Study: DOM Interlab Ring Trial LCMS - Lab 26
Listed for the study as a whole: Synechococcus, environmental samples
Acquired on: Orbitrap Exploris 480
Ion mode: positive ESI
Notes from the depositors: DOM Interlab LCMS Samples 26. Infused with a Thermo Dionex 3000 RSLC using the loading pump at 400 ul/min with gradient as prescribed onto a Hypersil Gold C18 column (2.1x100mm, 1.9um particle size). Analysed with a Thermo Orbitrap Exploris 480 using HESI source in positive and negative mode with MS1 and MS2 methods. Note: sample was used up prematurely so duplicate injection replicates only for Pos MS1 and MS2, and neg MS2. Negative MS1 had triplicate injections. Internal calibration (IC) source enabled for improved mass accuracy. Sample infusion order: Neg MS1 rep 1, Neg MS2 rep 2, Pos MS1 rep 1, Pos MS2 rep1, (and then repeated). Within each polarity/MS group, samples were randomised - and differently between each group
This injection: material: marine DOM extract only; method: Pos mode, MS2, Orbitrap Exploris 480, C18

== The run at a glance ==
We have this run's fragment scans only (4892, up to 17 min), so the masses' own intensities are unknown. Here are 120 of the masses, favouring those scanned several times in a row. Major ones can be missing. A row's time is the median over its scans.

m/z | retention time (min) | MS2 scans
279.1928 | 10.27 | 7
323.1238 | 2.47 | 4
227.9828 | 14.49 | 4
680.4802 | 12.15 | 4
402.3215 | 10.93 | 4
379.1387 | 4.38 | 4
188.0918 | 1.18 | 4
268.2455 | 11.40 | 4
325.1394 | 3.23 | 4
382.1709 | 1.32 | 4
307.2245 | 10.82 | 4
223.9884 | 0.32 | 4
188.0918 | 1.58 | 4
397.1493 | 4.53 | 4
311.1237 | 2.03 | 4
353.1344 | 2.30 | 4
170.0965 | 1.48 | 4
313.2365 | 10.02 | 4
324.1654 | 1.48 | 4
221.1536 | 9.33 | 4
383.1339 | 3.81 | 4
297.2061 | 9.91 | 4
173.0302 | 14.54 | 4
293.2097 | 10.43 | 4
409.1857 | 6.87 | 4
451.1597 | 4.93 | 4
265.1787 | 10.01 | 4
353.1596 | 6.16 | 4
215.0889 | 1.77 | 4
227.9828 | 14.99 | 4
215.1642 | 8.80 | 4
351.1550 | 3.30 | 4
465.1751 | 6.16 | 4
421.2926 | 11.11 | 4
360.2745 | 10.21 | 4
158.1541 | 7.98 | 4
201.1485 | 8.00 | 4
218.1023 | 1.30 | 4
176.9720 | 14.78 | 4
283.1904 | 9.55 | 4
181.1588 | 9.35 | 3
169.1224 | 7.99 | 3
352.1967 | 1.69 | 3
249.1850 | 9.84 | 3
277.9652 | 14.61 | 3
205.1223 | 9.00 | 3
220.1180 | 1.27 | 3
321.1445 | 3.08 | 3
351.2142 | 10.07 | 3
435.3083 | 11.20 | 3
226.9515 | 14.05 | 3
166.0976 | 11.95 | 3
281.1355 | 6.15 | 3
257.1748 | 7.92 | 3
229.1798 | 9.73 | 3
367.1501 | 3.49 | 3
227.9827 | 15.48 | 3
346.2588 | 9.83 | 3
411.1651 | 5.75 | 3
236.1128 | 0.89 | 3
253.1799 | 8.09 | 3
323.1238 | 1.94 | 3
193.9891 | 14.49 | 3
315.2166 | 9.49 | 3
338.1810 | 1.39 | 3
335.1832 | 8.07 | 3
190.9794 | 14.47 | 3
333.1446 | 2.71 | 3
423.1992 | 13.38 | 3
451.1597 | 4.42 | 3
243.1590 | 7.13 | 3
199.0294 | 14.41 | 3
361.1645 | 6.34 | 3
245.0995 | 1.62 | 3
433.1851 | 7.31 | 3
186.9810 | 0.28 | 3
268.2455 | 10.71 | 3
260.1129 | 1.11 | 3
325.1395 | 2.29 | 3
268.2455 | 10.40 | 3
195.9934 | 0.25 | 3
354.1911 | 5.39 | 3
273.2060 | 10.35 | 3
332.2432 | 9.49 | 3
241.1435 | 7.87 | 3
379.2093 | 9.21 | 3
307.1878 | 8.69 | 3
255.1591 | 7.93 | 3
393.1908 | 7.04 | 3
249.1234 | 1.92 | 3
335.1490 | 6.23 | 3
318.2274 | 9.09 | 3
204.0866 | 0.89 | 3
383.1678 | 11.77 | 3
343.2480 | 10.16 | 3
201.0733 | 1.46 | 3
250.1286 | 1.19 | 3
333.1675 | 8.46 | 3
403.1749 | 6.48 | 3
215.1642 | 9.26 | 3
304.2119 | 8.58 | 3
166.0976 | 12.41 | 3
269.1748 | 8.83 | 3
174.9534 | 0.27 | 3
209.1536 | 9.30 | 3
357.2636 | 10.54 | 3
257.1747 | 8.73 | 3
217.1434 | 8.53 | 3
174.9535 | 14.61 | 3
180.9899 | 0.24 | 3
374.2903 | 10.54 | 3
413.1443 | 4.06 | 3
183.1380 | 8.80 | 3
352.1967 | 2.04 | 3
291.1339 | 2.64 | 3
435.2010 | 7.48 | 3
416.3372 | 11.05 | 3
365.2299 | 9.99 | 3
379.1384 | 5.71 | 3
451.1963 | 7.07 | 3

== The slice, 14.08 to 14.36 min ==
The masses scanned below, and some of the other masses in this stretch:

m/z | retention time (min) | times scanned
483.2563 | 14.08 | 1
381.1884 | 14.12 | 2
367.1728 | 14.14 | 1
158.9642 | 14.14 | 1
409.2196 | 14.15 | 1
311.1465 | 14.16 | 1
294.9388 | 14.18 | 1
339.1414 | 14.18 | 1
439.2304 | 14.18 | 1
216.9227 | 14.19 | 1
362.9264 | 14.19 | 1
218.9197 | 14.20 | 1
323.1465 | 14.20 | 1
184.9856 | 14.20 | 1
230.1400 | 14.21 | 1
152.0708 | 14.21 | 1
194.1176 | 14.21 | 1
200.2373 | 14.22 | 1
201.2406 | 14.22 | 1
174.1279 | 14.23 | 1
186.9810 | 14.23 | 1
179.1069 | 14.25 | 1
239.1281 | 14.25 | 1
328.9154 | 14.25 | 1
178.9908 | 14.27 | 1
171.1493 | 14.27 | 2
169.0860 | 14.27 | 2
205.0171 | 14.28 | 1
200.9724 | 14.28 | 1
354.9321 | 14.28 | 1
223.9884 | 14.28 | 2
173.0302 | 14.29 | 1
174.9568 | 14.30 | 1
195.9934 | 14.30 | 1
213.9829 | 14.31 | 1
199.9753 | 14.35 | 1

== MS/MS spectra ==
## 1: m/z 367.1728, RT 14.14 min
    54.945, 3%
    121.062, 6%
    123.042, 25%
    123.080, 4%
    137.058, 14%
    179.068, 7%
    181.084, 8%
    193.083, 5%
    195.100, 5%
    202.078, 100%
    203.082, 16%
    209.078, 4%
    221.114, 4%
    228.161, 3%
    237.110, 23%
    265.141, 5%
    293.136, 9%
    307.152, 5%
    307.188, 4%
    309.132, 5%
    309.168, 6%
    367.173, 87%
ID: Tentative composition C17H28NaO7+. A better scan would help confirm this.

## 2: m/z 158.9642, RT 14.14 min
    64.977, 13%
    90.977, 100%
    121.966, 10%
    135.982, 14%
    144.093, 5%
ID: Reads as salt cluster ion. Confidence 0.80.

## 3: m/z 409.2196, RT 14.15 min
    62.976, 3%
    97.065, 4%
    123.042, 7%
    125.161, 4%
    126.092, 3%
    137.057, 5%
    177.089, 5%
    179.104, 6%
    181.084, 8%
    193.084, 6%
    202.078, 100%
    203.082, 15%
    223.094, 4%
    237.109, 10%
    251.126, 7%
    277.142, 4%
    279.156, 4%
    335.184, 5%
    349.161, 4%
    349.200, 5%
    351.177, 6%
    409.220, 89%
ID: Tentative composition C20H34NaO7+. A better scan would help confirm this.

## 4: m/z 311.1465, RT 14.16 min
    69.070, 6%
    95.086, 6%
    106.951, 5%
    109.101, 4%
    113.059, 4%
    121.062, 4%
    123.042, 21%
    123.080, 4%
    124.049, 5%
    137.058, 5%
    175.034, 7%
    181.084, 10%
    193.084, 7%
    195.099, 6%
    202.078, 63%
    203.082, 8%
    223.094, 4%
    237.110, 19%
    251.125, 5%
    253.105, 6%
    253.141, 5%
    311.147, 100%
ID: Tentative composition C14H24NaO6+.

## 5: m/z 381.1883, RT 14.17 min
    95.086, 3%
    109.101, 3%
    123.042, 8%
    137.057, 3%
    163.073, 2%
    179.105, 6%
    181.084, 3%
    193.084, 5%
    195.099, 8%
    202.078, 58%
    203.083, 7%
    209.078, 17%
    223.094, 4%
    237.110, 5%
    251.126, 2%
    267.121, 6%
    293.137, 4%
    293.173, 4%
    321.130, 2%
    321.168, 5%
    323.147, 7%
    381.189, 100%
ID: Likely formula C18H30O7 ([M+Na]+, ion C18H30NaO7+).

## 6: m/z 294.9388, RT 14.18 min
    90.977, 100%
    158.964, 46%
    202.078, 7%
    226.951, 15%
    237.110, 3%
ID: Reads as salt cluster ion. Confidence 0.80.

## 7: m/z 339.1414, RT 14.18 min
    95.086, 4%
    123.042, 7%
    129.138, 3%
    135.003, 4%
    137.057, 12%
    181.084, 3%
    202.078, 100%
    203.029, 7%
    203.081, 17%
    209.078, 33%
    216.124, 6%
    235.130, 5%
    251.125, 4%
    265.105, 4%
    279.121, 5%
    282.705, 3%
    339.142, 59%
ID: Tentative composition C15H24NaO7+.

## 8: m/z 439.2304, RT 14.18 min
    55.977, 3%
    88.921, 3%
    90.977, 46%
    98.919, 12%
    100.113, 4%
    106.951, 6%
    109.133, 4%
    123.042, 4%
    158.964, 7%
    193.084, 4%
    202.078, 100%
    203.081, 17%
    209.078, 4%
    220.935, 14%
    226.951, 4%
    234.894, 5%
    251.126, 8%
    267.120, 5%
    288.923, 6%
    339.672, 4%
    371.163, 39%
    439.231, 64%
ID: Tentative composition C21H36NaO8+. A better scan would help confirm this.

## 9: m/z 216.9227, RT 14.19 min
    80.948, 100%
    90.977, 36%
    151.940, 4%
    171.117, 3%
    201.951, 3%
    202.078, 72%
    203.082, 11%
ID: Probably not a sample metabolite as such: salt cluster ion, C2O2ClF3Na3+. Confidence 0.94.

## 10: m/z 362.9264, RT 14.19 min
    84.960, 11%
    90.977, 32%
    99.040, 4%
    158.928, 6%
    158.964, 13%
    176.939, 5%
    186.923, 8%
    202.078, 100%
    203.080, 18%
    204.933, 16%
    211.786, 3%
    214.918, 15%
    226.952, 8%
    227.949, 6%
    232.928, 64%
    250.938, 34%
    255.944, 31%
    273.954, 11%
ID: Reads as salt cluster ion. Confidence 0.65.

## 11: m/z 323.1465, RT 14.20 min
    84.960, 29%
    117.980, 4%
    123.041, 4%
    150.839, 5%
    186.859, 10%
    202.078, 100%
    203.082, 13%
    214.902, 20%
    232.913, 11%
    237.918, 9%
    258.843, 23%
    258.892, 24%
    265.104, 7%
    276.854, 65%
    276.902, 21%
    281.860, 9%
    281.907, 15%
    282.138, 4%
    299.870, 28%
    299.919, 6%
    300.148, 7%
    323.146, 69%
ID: Tentative composition C15H24NaO6+. The call may need more than this one scan. Much of the strong signal is not assigned to this ion.

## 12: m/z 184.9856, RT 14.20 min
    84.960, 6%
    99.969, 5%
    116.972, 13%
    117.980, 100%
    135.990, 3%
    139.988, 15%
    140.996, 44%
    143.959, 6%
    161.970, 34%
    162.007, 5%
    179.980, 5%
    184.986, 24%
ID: Reads as inorganic or metal-containing ion. Confidence 0.80.

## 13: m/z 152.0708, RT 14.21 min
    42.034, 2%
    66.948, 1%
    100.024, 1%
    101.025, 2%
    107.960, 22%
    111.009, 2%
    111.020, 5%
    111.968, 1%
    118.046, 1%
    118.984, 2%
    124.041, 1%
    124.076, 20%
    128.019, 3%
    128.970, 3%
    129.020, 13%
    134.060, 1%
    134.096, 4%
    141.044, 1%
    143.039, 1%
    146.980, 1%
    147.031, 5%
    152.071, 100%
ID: Tentative composition C8H10NO2+.

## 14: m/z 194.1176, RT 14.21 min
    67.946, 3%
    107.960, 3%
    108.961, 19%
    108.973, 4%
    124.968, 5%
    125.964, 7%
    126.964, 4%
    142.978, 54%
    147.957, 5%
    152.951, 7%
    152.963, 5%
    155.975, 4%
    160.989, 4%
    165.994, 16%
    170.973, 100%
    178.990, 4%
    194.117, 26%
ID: Tentative composition C11H16NO2+. Much of the strong signal is not assigned to this ion.

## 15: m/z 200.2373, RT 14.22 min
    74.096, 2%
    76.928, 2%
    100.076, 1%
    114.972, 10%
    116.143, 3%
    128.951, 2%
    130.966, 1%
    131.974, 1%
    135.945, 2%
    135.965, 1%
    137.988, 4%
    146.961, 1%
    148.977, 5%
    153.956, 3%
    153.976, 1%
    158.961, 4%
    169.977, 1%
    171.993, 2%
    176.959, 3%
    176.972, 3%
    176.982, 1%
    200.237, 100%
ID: Tentative composition C13H30N+. The call may need more than this one scan.

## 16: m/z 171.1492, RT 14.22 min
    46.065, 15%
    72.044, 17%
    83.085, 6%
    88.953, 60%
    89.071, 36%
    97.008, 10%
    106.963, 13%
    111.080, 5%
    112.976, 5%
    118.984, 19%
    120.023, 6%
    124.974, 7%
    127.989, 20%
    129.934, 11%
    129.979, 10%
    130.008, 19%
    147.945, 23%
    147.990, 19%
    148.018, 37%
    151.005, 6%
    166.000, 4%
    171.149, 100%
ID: Likely formula C9H18N2O ([M+H]+, ion C9H19N2O+).

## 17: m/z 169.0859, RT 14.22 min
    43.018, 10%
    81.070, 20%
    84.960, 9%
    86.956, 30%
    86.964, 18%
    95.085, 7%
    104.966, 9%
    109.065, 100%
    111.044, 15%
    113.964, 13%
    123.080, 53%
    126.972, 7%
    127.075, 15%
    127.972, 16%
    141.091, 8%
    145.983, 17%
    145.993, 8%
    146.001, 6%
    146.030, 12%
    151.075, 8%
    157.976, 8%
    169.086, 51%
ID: Likely formula C9H12O3 ([M+H]+, ion C9H13O3+). Confidence 0.80.
Assigned peaks:
m/z 169.086 C9H13O3+ precursor
m/z 151.075 C9H11O2+ loss of H2O
m/z 141.091 C8H13O2+ loss of CO
m/z 127.075 C7H11O2+ loss of C2H2O
m/z 123.080 C8H11O+ loss of CH2O2
m/z 111.044 C6H7O2+ loss of C3H6O
m/z 109.065 C7H9O+ loss of C2H4O2
m/z 95.085 C7H11+ loss of C2H2O3
m/z 81.070 C6H9+ loss of C3H4O3
m/z 43.018 C2H3O+

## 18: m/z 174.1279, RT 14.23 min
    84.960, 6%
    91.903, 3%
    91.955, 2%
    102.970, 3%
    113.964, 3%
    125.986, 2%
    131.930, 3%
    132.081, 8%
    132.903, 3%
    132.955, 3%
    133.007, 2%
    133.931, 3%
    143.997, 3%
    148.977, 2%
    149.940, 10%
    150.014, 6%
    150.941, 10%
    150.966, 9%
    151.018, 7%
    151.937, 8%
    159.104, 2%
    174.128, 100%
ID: Tentative composition C12H16N+. The call may need more than this one scan.

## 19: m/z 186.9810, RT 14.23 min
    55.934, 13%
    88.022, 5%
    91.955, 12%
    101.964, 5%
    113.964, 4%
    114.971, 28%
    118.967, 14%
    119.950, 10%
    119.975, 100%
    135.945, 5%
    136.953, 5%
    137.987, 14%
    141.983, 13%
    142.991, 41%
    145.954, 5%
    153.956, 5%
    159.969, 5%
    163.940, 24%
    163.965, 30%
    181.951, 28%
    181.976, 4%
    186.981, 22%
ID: Reads as inorganic or metal-containing ion. Confidence 0.80.

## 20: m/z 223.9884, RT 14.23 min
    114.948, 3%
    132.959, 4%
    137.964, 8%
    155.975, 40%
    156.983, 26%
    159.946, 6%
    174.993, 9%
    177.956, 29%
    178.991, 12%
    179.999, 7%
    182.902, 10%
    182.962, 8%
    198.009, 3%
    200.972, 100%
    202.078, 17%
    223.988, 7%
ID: Reads as inorganic or metal-containing ion. Confidence 0.80.

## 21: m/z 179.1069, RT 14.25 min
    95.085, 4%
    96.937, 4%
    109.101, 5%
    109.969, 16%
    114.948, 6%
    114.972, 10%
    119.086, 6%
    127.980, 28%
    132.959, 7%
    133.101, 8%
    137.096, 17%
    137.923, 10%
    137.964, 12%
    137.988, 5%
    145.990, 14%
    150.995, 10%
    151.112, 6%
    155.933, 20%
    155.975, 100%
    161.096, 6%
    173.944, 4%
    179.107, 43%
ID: Composition C11H15O2+; not identified further. Much of the strong signal is not assigned to this ion.

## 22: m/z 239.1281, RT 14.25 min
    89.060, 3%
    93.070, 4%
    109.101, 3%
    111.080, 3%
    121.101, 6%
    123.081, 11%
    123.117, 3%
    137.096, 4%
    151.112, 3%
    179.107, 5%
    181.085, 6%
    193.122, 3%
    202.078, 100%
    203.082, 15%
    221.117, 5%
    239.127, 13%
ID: Tentative composition C13H19O4+. The call may need more than this one scan. Much of the strong signal is not assigned to this ion.

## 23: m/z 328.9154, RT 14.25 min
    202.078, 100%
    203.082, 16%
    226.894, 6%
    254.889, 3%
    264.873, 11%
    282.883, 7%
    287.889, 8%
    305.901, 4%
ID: Reads as inorganic or metal-containing ion. A better scan would help confirm this. Confidence 0.78.

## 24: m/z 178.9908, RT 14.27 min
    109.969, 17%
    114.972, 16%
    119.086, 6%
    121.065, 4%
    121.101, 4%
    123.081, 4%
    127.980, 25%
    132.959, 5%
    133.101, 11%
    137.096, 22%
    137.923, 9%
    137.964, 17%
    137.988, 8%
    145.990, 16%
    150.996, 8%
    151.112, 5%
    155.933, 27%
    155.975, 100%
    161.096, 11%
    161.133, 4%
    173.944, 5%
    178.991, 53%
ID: No confident match or formula.

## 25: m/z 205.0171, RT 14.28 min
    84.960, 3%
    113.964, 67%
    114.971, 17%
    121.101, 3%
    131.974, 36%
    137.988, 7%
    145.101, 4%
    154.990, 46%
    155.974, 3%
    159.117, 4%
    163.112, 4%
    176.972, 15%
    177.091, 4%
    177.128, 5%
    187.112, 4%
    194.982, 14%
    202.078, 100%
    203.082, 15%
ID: Probably not a sample metabolite as such: iron adduct ion, FeC7H9N4+. Confidence 0.83.

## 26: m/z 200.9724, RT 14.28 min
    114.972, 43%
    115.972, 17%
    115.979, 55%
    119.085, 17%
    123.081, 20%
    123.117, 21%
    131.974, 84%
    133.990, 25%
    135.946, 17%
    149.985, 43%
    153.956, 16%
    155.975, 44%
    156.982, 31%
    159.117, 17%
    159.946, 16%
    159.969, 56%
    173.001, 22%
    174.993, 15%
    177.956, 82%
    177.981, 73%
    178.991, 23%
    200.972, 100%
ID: Reads as inorganic or metal-containing ion. Confidence 0.80.

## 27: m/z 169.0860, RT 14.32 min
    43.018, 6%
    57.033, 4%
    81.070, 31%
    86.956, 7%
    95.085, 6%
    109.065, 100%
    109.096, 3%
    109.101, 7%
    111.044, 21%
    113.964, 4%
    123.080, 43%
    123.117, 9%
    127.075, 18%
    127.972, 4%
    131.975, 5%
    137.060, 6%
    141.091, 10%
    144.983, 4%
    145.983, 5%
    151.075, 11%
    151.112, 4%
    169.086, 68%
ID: Likely formula C9H12O3 ([M+H]+, ion C9H13O3+). Confidence 0.81.
Assigned peaks:
m/z 169.086 C9H13O3+ precursor
m/z 151.075 C9H11O2+ loss of H2O
m/z 141.091 C8H13O2+ loss of CO
m/z 137.060 C8H9O2+ loss of CH4O
m/z 127.075 C7H11O2+ loss of C2H2O
m/z 123.080 C8H11O+ loss of CH2O2
m/z 111.044 C6H7O2+ loss of C3H6O
m/z 109.065 C7H9O+ loss of C2H4O2
m/z 95.085 C7H11+ loss of C2H2O3
m/z 81.070 C6H9+ loss of C3H4O3
m/z 57.033 C3H5O+
m/z 43.018 C2H3O+
Chance of each structure for C9H12O3 [M+H]+:
3-methyl-2-(3-oxobutyl)-2H-furan-5-one, CC(=O)CCC1OC(=O)C=C1C: 0.27
3,5-dimethyl-5-(2-oxopropyl)furan-2-one, CC(=O)CC1(C)C=C(C)C(=O)O1: 0.14
CC(=O)CCC1=C(C)COC1=O (in silico): 0.05
something else: 0.54

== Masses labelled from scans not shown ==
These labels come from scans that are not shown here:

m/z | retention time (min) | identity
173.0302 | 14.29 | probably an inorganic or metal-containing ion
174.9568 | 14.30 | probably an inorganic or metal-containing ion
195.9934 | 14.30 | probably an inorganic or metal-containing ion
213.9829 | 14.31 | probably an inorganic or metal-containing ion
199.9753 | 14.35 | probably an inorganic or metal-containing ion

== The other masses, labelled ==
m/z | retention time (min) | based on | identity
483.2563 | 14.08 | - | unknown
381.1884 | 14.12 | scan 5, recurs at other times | probably C18H30O7 [M+Na]+ (perhaps background, or a peak's tail)
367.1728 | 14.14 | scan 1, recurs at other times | tentatively C17H28NaO7+ (perhaps background, or a peak's tail)
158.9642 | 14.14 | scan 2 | probably a salt cluster ion
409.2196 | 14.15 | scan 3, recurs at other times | tentatively C20H34NaO7+ (perhaps background, or a peak's tail)
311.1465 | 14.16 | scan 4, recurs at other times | tentatively C14H24NaO6+ (perhaps background, or a peak's tail)
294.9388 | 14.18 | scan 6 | probably a salt cluster ion
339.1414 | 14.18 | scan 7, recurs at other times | tentatively C15H24NaO7+ (perhaps background, or a peak's tail)
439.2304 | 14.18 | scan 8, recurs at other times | tentatively C21H36NaO8+ (perhaps background, or a peak's tail)
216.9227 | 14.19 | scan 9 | probably a salt cluster ion
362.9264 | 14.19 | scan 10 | probably a salt cluster ion
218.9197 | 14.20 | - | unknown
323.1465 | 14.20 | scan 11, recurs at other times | tentatively C15H24NaO6+ (the spectrum may be mixed) (perhaps background, or a peak's tail)
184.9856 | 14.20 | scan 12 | probably an inorganic or metal-containing ion
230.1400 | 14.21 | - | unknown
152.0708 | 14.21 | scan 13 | tentatively C8H10NO2+
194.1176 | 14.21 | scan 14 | tentatively C11H16NO2+ (the spectrum may be mixed)
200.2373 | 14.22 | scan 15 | tentatively C13H30N+
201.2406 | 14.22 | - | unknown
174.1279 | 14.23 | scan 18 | tentatively C12H16N+
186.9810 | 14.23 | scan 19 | probably an inorganic or metal-containing ion
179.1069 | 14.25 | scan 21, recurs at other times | probably C11H15O2+ (the spectrum may be mixed) (perhaps background, or a peak's tail)
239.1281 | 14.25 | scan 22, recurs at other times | tentatively C13H19O4+ (the spectrum may be mixed) (perhaps background, or a peak's tail)
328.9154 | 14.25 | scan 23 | probably an inorganic or metal-containing ion
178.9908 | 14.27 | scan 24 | unknown
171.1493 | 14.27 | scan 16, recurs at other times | probably C9H18N2O [M+H]+ (perhaps background, or a peak's tail)
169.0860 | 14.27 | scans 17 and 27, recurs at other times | probably C9H12O3 [M+H]+ (perhaps background, or a peak's tail)
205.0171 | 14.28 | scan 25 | probably an iron adduct ion
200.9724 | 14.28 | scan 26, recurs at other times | probably an inorganic or metal-containing ion (perhaps background, or a peak's tail)
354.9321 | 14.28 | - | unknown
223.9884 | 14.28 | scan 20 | probably an inorganic or metal-containing ion